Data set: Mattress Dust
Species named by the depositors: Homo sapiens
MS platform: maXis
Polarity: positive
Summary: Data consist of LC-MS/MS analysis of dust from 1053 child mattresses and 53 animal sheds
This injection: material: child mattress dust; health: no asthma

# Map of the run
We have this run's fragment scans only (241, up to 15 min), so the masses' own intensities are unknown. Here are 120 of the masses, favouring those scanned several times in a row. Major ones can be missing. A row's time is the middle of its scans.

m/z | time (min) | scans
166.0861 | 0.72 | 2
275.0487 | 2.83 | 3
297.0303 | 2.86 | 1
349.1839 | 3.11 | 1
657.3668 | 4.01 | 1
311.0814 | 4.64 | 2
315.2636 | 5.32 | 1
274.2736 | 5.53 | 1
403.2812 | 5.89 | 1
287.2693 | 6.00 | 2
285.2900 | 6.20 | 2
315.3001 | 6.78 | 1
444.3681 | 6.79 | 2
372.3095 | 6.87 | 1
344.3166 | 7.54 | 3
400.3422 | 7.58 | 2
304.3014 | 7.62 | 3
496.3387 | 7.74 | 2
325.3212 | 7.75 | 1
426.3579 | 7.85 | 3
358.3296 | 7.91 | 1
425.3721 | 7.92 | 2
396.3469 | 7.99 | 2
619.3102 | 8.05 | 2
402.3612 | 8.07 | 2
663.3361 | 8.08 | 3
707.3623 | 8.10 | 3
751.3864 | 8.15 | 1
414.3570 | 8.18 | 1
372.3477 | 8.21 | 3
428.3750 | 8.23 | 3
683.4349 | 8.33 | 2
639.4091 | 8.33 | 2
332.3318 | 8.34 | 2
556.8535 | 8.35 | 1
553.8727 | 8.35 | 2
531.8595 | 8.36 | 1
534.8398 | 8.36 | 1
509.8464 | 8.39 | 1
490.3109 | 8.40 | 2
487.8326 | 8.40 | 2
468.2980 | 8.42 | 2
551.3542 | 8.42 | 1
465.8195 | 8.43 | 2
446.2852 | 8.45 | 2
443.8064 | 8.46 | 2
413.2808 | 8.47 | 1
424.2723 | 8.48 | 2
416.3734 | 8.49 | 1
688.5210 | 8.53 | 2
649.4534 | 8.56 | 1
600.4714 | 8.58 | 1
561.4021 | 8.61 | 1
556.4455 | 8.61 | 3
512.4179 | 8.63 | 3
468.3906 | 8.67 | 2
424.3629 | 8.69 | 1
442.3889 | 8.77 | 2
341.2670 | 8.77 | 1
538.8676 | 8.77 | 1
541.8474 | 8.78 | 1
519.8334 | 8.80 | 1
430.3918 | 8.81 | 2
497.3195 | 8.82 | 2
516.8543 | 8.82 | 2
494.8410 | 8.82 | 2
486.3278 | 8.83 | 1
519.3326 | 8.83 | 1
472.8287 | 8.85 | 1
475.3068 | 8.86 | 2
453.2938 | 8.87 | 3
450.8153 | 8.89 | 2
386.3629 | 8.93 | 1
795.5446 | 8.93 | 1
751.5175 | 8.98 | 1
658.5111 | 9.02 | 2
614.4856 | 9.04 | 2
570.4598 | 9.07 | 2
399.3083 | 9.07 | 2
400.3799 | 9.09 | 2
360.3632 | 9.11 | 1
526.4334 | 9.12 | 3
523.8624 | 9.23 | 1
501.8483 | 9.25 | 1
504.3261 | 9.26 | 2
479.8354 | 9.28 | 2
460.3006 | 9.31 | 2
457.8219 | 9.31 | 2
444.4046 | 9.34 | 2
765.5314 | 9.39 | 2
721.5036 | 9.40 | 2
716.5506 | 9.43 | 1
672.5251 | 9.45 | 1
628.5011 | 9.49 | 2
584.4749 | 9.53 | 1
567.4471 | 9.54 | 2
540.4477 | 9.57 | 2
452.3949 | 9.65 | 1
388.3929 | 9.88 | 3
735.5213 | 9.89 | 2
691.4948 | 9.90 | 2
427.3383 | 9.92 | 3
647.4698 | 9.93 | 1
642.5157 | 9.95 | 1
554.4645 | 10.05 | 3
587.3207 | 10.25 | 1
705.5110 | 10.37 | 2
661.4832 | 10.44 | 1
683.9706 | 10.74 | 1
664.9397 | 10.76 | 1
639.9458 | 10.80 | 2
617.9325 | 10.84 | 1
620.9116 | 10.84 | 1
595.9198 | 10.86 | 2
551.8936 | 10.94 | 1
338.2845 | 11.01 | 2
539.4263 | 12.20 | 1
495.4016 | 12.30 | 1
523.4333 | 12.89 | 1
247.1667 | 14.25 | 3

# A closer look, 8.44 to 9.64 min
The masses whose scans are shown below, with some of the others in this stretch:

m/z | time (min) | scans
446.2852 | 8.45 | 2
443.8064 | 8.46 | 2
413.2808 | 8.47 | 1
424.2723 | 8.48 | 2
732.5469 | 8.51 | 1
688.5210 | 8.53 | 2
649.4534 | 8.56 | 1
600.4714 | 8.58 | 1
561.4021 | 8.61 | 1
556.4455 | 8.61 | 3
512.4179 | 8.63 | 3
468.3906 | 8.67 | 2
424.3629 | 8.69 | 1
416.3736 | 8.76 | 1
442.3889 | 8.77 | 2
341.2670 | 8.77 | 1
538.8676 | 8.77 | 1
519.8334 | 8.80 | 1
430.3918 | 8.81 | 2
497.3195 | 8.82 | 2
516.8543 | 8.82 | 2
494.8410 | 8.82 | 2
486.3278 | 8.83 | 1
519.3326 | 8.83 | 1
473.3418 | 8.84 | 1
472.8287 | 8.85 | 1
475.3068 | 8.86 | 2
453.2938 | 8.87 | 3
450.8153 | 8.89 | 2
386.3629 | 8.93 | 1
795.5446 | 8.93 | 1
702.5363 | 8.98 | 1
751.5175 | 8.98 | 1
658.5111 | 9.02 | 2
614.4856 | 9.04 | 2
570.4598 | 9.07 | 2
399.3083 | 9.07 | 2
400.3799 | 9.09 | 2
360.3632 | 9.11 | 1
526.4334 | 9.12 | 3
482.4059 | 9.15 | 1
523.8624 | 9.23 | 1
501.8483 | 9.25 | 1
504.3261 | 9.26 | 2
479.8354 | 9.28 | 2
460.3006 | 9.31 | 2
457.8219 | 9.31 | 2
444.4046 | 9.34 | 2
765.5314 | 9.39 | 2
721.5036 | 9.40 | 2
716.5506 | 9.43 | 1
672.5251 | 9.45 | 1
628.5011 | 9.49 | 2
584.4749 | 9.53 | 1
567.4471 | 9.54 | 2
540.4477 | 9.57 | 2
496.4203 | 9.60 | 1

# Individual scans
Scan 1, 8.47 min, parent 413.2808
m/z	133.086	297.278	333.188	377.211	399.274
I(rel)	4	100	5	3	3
Candidate ion formulas, none certain: C25H37N2O3+ 0.19. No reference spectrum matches.

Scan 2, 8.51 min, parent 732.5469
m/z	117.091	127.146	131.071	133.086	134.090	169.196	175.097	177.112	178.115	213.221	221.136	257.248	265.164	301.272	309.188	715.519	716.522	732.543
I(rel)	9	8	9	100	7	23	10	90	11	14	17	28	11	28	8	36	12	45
[M+NH4]+ of C36H74O13; probably CCCCCCCCCCCCOCCOCCOCCOCCOCCOCCOCCOCCOCCOCCOCCOCCO or a near isomer. Estimated probability 0.75.
Fragment ions:
- 732.543 C36H78NO13+ (precursor)
- 715.519 C36H75O13+ loss of NH3
- 301.272 C18H37O3+
- 265.164 C12H25O6+
- 257.248 C16H33O2+
- 221.136 C10H21O5+
- 213.221 C14H29O+
- 175.097 C8H15O4+
- 169.196 C12H25+
- 131.071 C6H11O3+
- 117.091 C6H13O2+

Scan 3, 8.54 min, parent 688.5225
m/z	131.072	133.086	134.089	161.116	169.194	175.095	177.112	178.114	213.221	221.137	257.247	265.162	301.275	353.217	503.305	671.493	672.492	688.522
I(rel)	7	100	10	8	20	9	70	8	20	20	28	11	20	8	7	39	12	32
[M+NH4]+ of C34H70O12; a weak lead is CCCCCCCCCCCCOCCOCCOCCOCCOCCOCCOCCOCCOCCOCCOCCO or something close to it. Estimated probability 0.61.
Fragment ions:
- 688.522 C34H74NO12+ (precursor)
- 672.492 C33H70NO12+ loss of CH4
- 671.493 C34H71O12+ loss of NH3
- 503.305 C22H47O12+
- 353.217 C16H33O8+
- 301.275 C18H37O3+
- 265.162 C12H25O6+
- 257.247 C16H33O2+
- 221.137 C10H21O5+
- 213.221 C14H29O+
- 175.095 C8H15O4+
- 169.194 C12H25+
- 161.116 C8H17O3+

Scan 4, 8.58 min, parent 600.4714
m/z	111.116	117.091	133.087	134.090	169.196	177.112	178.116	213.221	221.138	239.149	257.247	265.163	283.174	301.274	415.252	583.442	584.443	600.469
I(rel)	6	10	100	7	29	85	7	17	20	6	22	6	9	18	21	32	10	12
[M+NH4]+ of C30H62O10; a weak lead is Polidocanol, CCCCCCCCCCCCOCCOCCOCCOCCOCCOCCOCCOCCOCCO or something close to it. Estimated probability 0.58.
Fragment ions:
- 600.469 C30H66NO10+ (precursor)
- 583.442 C30H63O10+ loss of NH3
- 415.252 C18H39O10+
- 301.274 C18H37O3+
- 283.174 C12H27O7+
- 265.163 C12H25O6+
- 257.247 C16H33O2+
- 239.149 C10H23O6+
- 221.138 C10H21O5+
- 213.221 C14H29O+
- 169.196 C12H25+
- 117.091 C6H13O2+
- 111.116 C8H15+

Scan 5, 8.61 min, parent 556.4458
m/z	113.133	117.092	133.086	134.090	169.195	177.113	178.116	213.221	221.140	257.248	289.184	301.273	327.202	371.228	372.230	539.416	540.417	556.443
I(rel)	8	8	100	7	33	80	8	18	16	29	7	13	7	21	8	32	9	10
[M+NH4]+ of C28H58O9; a weak lead is Octaethylene glycol monododecyl ether, CCCCCCCCCCCCOCCOCCOCCOCCOCCOCCOCCOCCO or something close to it. Estimated probability 0.60. Class: Organooxygen compounds.
Fragment ions:
- 556.443 C28H62NO9+ (precursor)
- 539.416 C28H59O9+ loss of NH3
- 371.228 C16H35O9+
- 327.202 C14H31O8+
- 301.273 C18H37O3+
- 257.248 C16H33O2+
- 221.140 C10H21O5+
- 213.221 C14H29O+
- 169.195 C12H25+
- 117.092 C6H13O2+
- 113.133 C8H17+

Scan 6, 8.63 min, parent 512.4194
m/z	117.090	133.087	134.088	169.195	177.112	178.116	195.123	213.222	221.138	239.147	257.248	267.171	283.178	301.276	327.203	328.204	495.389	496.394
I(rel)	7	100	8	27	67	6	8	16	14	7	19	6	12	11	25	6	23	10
[M+NH4]+ of C26H54O8; a weak lead is Dodecylheptaglycol, CCCCCCCCCCCCOCCOCCOCCOCCOCCOCCOCCO or something close to it. Estimated probability 0.64.
Fragment ions:
- 495.389 C26H55O8+ loss of NH3
- 327.203 C14H31O8+
- 283.178 C12H27O7+
- 257.248 C16H33O2+
- 239.147 C10H23O6+
- 221.138 C10H21O5+
- 213.222 C14H29O+
- 195.123 C8H19O5+
- 169.195 C12H25+
- 117.090 C6H13O2+

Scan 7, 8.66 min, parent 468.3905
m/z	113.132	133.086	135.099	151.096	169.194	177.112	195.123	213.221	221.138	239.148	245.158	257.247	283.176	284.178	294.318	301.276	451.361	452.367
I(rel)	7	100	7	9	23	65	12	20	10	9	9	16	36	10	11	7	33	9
[M+NH4]+ of C24H50O7; a weak lead is Hexaethylene glycol monododecyl ether, CCCCCCCCCCCCOCCOCCOCCOCCOCCOCCO or something close to it. Estimated probability 0.53.
Fragment ions:
- 451.361 C24H51O7+ loss of NH3
- 283.176 C12H27O7+
- 257.247 C16H33O2+
- 239.148 C10H23O6+
- 213.221 C14H29O+
- 195.123 C8H19O5+
- 169.194 C12H25+
- 151.096 C6H15O4+
- 113.132 C8H17+

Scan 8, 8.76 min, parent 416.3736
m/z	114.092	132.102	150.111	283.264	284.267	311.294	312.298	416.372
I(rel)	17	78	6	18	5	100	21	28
[M+H]+ of C24H49NO4; a weak lead is CCCCCCCCCCCCCCCCCC(=O)OCCN(CCO)CCO or something close to it. Estimated probability 0.61. Class: Fatty Acyls.
Fragment ions:
- 416.372 C24H50NO4+ (precursor)
- 311.294 C20H39O2+
- 283.264 C18H35O2+
- 150.111 C6H16NO3+
- 132.102 C6H14NO2+
- 114.092 C6H12NO+

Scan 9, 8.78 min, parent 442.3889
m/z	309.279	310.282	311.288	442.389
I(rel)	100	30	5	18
Ion formula probably C26H52NO4+. This scan alone may not settle the call. Estimated probability 0.87.
Fragment ions:
- 442.389 C26H52NO4+ (precursor)
- 309.279 C20H37O2+

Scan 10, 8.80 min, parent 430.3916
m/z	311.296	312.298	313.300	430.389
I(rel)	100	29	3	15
[M]+ of C25H52NO4; a weak lead is bis(2-hydroxyethyl)-methyl-(2-octadecanoyloxyethyl)azanium, CCCCCCCCCCCCCCCCCC(=O)OCC[N+](C)(CCO)CCO or something close to it. Estimated probability 0.62.
Fragment ions:
- 430.389 C25H52NO4+ (precursor)
- 311.296 C20H39O2+

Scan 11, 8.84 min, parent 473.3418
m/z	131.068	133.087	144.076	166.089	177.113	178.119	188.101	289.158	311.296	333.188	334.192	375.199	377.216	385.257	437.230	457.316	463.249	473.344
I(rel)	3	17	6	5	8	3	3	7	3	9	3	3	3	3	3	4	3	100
C24H50NaO7+; most likely C24H50O7 as [M+Na]+. No structure assigned. This ion alone may not settle the call. Estimated probability 0.85.
Fragment ions:
- 473.344 C24H50NaO7+ (precursor)
- 457.316 C23H46NaO7+ loss of CH4
- 385.257 C19H38NaO6+ loss of C5H12O
- 333.188 C14H30NaO7+
- 311.296 C20H39O2+

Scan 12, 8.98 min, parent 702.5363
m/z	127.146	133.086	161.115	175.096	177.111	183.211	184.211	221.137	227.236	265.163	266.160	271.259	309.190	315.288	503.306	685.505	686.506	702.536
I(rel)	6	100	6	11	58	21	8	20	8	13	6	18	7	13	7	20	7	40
[M+NH4]+ of C35H72O12; a weak lead is CCCCCCCCCCCCCOCCOCCOCCOCCOCCOCCOCCOCCOCCOCCOCCO or something close to it. Estimated probability 0.51. Class: Organooxygen compounds.
Fragment ions:
- 702.536 C35H76NO12+ (precursor)
- 685.505 C35H73O12+ loss of NH3
- 503.306 C22H47O12+
- 315.288 C19H39O3+
- 309.190 C14H29O7+
- 266.160 C11H24NO6+
- 265.163 C12H25O6+
- 227.236 C15H31O+
- 221.137 C10H21O5+
- 183.211 C13H27+
- 175.096 C8H15O4+
- 127.146 C9H19+
Candidates for C35H72O12 [M+NH4]+, with the chance of each:
- CCCCCCCCCCCCCOCCOCCOCCOCCOCCOCCOCCOCCOCCOCCOCCO, p=0.41
- CC(C)CCCCCCCCCCOCCOCCOCCOCCOCCOCCOCCOCCOCCOCCOCCO, p=0.07
- something else, p=0.52

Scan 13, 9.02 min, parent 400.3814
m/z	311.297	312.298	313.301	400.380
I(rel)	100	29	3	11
[M]+ of C24H50NO3; a weak lead is 2-hydroxyethyl-dimethyl-(2-octadecanoyloxyethyl)azanium, CCCCCCCCCCCCCCCCCC(=O)OCC[N+](C)(C)CCO or something close to it. Estimated probability 0.59.
Fragment ions:
- 400.380 C24H50NO3+ (precursor)
- 311.297 C20H39O2+ loss of C4H11NO

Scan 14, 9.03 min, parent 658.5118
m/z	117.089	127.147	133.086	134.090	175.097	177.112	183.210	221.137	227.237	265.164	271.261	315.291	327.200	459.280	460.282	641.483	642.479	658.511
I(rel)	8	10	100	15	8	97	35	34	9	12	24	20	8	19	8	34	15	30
[M+NH4]+ of C33H68O11; a weak lead is C13-Alcohol-10-ethoxylate, CCCCCCCCCCCCCOCCOCCOCCOCCOCCOCCOCCOCCOCCOCCO or something close to it. Estimated probability 0.52. Class: Organooxygen compounds.
Fragment ions:
- 658.511 C33H72NO11+ (precursor)
- 642.479 C32H68NO11+ loss of CH4
- 641.483 C33H69O11+ loss of NH3
- 459.280 C20H43O11+
- 327.200 C14H31O8+
- 315.291 C19H39O3+
- 271.261 C17H35O2+
- 265.164 C12H25O6+
- 227.237 C15H31O+
- 221.137 C10H21O5+
- 183.210 C13H27+
- 175.097 C8H15O4+
- 127.147 C9H19+
Candidates for C33H68O11 [M+NH4]+, with the chance of each:
- C13-Alcohol-10-ethoxylate, CCCCCCCCCCCCCOCCOCCOCCOCCOCCOCCOCCOCCOCCOCCO, p=0.41
- CC(C)CCCCCCCCCCOCCOCCOCCOCCOCCOCCOCCOCCOCCOCCO, p=0.04
- something else, p=0.55

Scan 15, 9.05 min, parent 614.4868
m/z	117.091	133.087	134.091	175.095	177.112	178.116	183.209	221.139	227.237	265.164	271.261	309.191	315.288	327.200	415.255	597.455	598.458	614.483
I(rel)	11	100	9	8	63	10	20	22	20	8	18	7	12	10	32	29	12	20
[M+NH4]+ of C31H64O10; a weak lead is CCCCCCCCCCCCCOCCOCCOCCOCCOCCOCCOCCOCCOCCO or something close to it. Estimated probability 0.51.
Fragment ions:
- 614.483 C31H68NO10+ (precursor)
- 597.455 C31H65O10+ loss of NH3
- 415.255 C18H39O10+
- 327.200 C14H31O8+
- 315.288 C19H39O3+
- 309.191 C14H29O7+
- 271.261 C17H35O2+
- 265.164 C12H25O6+
- 227.237 C15H31O+
- 221.139 C10H21O5+
- 183.209 C13H27+
- 175.095 C8H15O4+
- 117.091 C6H13O2+
Candidates for C31H64O10 [M+NH4]+, with the chance of each:
- CCCCCCCCCCCCCOCCOCCOCCOCCOCCOCCOCCOCCOCCO, p=0.37
- CC(C)CCCCCCCCCCOCCOCCOCCOCCOCCOCCOCCOCCOCCO, p=0.06
- CCCCCCCCCCC(C)COCCOCCOCCOCCOCCOCCOCCOCCOCCO, p=0.04
- something else, p=0.53

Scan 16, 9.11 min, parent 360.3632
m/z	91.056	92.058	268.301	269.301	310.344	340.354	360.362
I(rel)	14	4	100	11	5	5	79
[M]+ of C25H46N; probably Cetalkonium, CCCCCCCCCCCCCCCC[N+](C)(C)Cc1ccccc1 or a near isomer. Estimated probability 0.83.
Fragment ions:
- 360.362 C25H46N+ (precursor)
- 310.344 C21H44N+ loss of C4H2
- 268.301 C18H38N+ loss of C7H8
- 91.056 C7H7+

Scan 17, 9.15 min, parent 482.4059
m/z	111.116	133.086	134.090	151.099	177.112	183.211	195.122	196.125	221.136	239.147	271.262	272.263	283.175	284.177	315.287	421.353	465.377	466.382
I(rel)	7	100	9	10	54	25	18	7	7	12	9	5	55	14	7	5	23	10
C25H56NO7+; most likely C25H52O7 as [M+NH4]+. No structure assigned. Estimated probability 0.87.
Fragment ions:
- 465.377 C25H53O7+ loss of NH3
- 421.353 C23H49O6+ loss of C2H7NO
- 283.175 C12H27O7+
- 239.147 C10H23O6+
- 195.122 C8H19O5+
- 183.211 C13H27+
- 111.116 C8H15+
Candidates for C25H52O7 [M+NH4]+, with the chance of each:
- CCCCCCCCCCCCCOCCOCCOCCOCCOCCOCCO, p=0.24
- CCCCCCCCCCCC(C)OCCOCCOCCOCCOCCOCCO (in silico), p=0.08
- something else, p=0.68

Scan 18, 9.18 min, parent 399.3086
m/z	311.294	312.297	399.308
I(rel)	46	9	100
[M+Na]+ of C21H44O5; a weak lead is 2-[2-[2-(2-tridecan-7-yloxyethoxy)ethoxy]ethoxy]ethanol, CCCCCCC(CCCCCC)OCCOCCOCCOCCO or something close to it. This ion alone may not settle the call. Estimated probability 0.52.
Fragment ions:
- 399.308 C21H44NaO5+ (precursor)
- 311.294 C20H39O2+

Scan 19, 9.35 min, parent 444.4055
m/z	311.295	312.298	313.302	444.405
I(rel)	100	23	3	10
Ion formula probably C26H54NO4+. Estimated probability 0.68.
Fragment ions:
- 444.405 C26H54NO4+ (precursor)
- 311.295 C20H39O2+
Candidates for C26H54NO4 [M]+, with the chance of each:
- CCCCCCCCCCCCCCCCCC(=O)OCC[N+](C)(C)CCOCCO (in silico), p=0.11
- something else, p=0.89

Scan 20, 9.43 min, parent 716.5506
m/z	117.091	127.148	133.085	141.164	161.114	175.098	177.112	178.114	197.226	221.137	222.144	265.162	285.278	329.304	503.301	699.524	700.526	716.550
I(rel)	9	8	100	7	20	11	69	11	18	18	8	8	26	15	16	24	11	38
C36H78NO12+; most likely C36H74O12 as [M+NH4]+. No structure assigned. Estimated probability 0.87.
Fragment ions:
- 716.550 C36H78NO12+ (precursor)
- 699.524 C36H75O12+ loss of NH3
- 503.301 C22H47O12+
- 329.304 C20H41O3+
- 285.278 C18H37O2+
- 265.162 C12H25O6+
- 221.137 C10H21O5+
- 197.226 C14H29+
- 175.098 C8H15O4+
- 141.164 C10H21+
- 127.148 C9H19+
- 117.091 C6H13O2+
Candidates for C36H74O12 [M+NH4]+, with the chance of each:
- CCCCCCCCCCCCCCOCCOCCOCCOCCOCCOCCOCCOCCOCCOCCOCCO, p=0.43
- something else, p=0.57

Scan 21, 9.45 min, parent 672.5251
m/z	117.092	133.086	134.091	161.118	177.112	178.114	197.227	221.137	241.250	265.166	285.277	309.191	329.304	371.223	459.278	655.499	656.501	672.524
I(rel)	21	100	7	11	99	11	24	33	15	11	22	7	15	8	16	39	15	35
[M+NH4]+ of C34H70O11; a weak lead is CCCCCCCCCCCCCCOCCOCCOCCOCCOCCOCCOCCOCCOCCOCCO or something close to it. Estimated probability 0.52.
Fragment ions:
- 672.524 C34H74NO11+ (precursor)
- 655.499 C34H71O11+ loss of NH3
- 459.278 C20H43O11+
- 329.304 C20H41O3+
- 309.191 C14H29O7+
- 285.277 C18H37O2+
- 265.166 C12H25O6+
- 241.250 C16H33O+
- 221.137 C10H21O5+
- 197.227 C14H29+
- 161.118 C8H17O3+
- 117.092 C6H13O2+

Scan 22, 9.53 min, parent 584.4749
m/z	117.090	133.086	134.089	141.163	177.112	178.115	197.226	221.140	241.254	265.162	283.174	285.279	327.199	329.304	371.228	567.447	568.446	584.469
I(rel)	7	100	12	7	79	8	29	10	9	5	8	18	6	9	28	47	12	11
[M+NH4]+ of C30H62O9; a weak lead is CCCCCCCCCCCCCCOCCOCCOCCOCCOCCOCCOCCOCCO or something close to it. Estimated probability 0.52. Class: Organooxygen compounds.
Fragment ions:
- 584.469 C30H66NO9+ (precursor)
- 568.446 C29H62NO9+ loss of CH4
- 567.447 C30H63O9+ loss of NH3
- 371.228 C16H35O9+
- 327.199 C14H31O8+
- 285.279 C18H37O2+
- 283.174 C12H27O7+
- 265.162 C12H25O6+
- 241.254 C16H33O+
- 221.140 C10H21O5+
- 197.226 C14H29+
- 141.163 C10H21+
- 117.090 C6H13O2+

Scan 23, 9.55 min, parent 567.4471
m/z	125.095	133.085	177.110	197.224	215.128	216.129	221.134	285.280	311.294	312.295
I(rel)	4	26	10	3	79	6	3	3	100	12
Comes out with scan 22, and the two masses fit one molecule, C30H62O9, as [M+NH4]+ there and [M+H]+ here. The ion is then C30H63O9+.
Fragment ions:
- 311.294 C20H39O2+
- 215.128 C11H19O4+
Candidates for C30H62O9 [M+H]+, with the chance of each:
- CCCCCCCCCCCCCCOCCOCCOCCOCCOCCOCCOCCOCCO, p=0.35
- something else, p=0.65

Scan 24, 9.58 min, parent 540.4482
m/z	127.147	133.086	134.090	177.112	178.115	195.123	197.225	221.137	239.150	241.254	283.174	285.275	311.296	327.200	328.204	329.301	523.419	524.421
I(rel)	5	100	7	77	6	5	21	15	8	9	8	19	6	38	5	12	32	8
C28H62NO8+; most likely C28H58O8 as [M+NH4]+. No structure assigned. This scan alone may not settle the call. Estimated probability 0.85.
Fragment ions:
- 523.419 C28H59O8+ loss of NH3
- 327.200 C14H31O8+
- 285.275 C18H37O2+
- 283.174 C12H27O7+
- 241.254 C16H33O+
- 239.150 C10H23O6+
- 197.225 C14H29+
- 195.123 C8H19O5+
- 127.147 C9H19+
Candidates for C28H58O8 [M+NH4]+, with the chance of each:
- CCCCCCCCCCCCCCOCCOCCOCCOCCOCCOCCOCCO, p=0.36
- something else, p=0.64

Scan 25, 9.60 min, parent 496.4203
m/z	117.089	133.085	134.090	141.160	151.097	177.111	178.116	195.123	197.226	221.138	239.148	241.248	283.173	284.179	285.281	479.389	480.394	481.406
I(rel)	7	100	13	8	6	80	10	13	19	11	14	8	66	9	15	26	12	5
C26H58NO7+; most likely C26H54O7 as [M+NH4]+. No structure assigned. This scan alone may not settle the call. Estimated probability 0.91.
Fragment ions:
- 479.389 C26H55O7+ loss of NH3
- 283.173 C12H27O7+
- 239.148 C10H23O6+
- 197.226 C14H29+
- 195.123 C8H19O5+
- 151.097 C6H15O4+
- 117.089 C6H13O2+
Candidates for C26H54O7 [M+NH4]+, with the chance of each:
- 3,6,9,12,15,18-Hexaoxadotriacontan-1-ol, CCCCCCCCCCCCCCOCCOCCOCCOCCOCCOCCO, p=0.47
- something else, p=0.53

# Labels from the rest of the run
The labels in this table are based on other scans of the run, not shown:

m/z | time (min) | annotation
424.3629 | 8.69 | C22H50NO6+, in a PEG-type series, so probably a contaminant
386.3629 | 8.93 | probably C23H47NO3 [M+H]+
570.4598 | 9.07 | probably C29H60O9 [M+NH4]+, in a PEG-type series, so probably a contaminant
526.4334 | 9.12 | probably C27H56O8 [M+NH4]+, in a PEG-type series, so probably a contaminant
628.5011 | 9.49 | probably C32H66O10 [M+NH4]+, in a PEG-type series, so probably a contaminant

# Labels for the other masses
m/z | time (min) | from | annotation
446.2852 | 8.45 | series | probably a PEG-type polymer or detergent, one of a series with steps of C2H4O
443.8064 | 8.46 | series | probably a PEG-type polymer or detergent, one of a series with steps of C2H4O
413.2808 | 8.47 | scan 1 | no label
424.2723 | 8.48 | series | probably a PEG-type polymer or detergent, one of a series with steps of C2H4O
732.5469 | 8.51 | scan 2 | likely CCCCCCCCCCCCOCCOCCOCCOCCOCCOCCOCCOCCOCCOCCOCCOCCO or an isomer, C36H74O13 [M+NH4]+, usually a lab contaminant
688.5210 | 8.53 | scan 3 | tentatively CCCCCCCCCCCCOCCOCCOCCOCCOCCOCCOCCOCCOCCOCCOCCO or an isomer, C34H70O12 [M+NH4]+, usually a lab contaminant
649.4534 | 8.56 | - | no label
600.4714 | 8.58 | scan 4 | tentatively Polidocanol or an isomer, C30H62O10 [M+NH4]+, usually a lab contaminant
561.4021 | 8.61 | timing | probably [M+Na]+ of the molecule that gives 556.4455 (tentatively Octaethylene glycol monododecyl ether or an isomer), usually a lab contaminant
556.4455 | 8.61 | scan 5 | tentatively Octaethylene glycol monododecyl ether or an isomer, C28H58O9 [M+NH4]+, usually a lab contaminant
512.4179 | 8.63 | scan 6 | tentatively Dodecylheptaglycol or an isomer, C26H54O8 [M+NH4]+, usually a lab contaminant
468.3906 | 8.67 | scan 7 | tentatively Hexaethylene glycol monododecyl ether or an isomer, C24H50O7 [M+NH4]+, usually a lab contaminant
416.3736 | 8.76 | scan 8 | tentatively CCCCCCCCCCCCCCCCCC(=O)OCCN(CCO)CCO or an isomer, C24H49NO4 [M+H]+, usually a lab contaminant
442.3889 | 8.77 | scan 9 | tentatively C26H52NO4+
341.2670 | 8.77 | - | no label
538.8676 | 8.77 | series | probably a PEG-type polymer or detergent, one of a series with steps of C2H4O
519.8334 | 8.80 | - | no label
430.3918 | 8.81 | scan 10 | tentatively bis(2-hydroxyethyl)-methyl-(2-octadecanoyloxyethyl)azanium or an isomer, C25H52NO4 [M]+, usually a lab contaminant
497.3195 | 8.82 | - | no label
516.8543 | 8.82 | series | probably a PEG-type polymer or detergent, one of a series with steps of C2H4O
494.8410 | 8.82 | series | probably a PEG-type polymer or detergent, one of a series with steps of C2H4O
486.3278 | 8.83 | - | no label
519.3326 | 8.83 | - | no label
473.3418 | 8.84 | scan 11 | probably C24H50O7 [M+Na]+
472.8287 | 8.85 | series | probably a PEG-type polymer or detergent, one of a series with steps of C2H4O
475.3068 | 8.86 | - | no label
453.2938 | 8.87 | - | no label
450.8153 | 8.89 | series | probably a PEG-type polymer or detergent, one of a series with steps of C2H4O
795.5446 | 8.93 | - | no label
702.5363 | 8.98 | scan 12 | tentatively CCCCCCCCCCCCCOCCOCCOCCOCCOCCOCCOCCOCCOCCOCCOCCO or an isomer, C35H72O12 [M+NH4]+, usually a lab contaminant
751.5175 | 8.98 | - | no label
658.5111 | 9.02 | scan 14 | tentatively C13-Alcohol-10-ethoxylate or an isomer, C33H68O11 [M+NH4]+, usually a lab contaminant
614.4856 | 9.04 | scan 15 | tentatively CCCCCCCCCCCCCOCCOCCOCCOCCOCCOCCOCCOCCOCCO or an isomer, C31H64O10 [M+NH4]+, usually a lab contaminant
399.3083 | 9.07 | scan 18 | tentatively 2-[2-[2-(2-tridecan-7-yloxyethoxy)ethoxy]ethoxy]ethanol or an isomer, C21H44O5 [M+Na]+, usually a lab contaminant
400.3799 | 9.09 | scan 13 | tentatively 2-hydroxyethyl-dimethyl-(2-octadecanoyloxyethyl)azanium or an isomer, C24H50NO3 [M]+, usually a lab contaminant
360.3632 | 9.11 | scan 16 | likely Cetalkonium or an isomer, C25H46N [M]+, usually a lab contaminant
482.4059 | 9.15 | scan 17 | probably C25H52O7 [M+NH4]+, in a PEG-type series, so probably a contaminant
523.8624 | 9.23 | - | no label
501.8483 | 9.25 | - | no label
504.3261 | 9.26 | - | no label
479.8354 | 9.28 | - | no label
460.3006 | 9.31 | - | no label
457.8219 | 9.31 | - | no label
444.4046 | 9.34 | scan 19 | tentatively C26H54NO4+
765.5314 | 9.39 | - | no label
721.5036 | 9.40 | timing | probably [M+Na]+ of the molecule that gives 716.5506 (C36H74O12), in a PEG-type series, so probably a contaminant
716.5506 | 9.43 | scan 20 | probably C36H74O12 [M+NH4]+, in a PEG-type series, so probably a contaminant
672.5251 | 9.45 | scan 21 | tentatively CCCCCCCCCCCCCCOCCOCCOCCOCCOCCOCCOCCOCCOCCOCCO or an isomer, C34H70O11 [M+NH4]+, usually a lab contaminant
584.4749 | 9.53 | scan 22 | tentatively CCCCCCCCCCCCCCOCCOCCOCCOCCOCCOCCOCCOCCO or an isomer, C30H62O9 [M+NH4]+, usually a lab contaminant
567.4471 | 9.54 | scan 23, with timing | probably [M+H]+ of the molecule that gives 584.4749 (tentatively CCCCCCCCCCCCCCOCCOCCOCCOCCOCCOCCOCCOCCO or an isomer), usually a lab contaminant
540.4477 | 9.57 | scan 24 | probably C28H58O8 [M+NH4]+, in a PEG-type series, so probably a contaminant
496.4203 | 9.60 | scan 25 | probably C26H54O7 [M+NH4]+, in a PEG-type series, so probably a contaminant

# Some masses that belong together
- At 8.61 min, 2 masses probably come from one molecule, tentatively Octaethylene glycol monododecyl ether or an isomer (C28H58O9), usually a lab contaminant: 556.4455 [M+NH4]+ and 561.4021 [M+Na]+.
- At 9.43 min, 2 masses probably come from one molecule, C36H74O12, in a PEG-type series, so probably a contaminant: 716.5506 [M+NH4]+ and 721.5036 [M+Na]+.
- At 9.53 min, 2 masses probably come from one molecule, tentatively CCCCCCCCCCCCCCOCCOCCOCCOCCOCCOCCOCCOCCO or an isomer (C30H62O9), usually a lab contaminant: 584.4749 [M+NH4]+ and 567.4471 [M+H]+.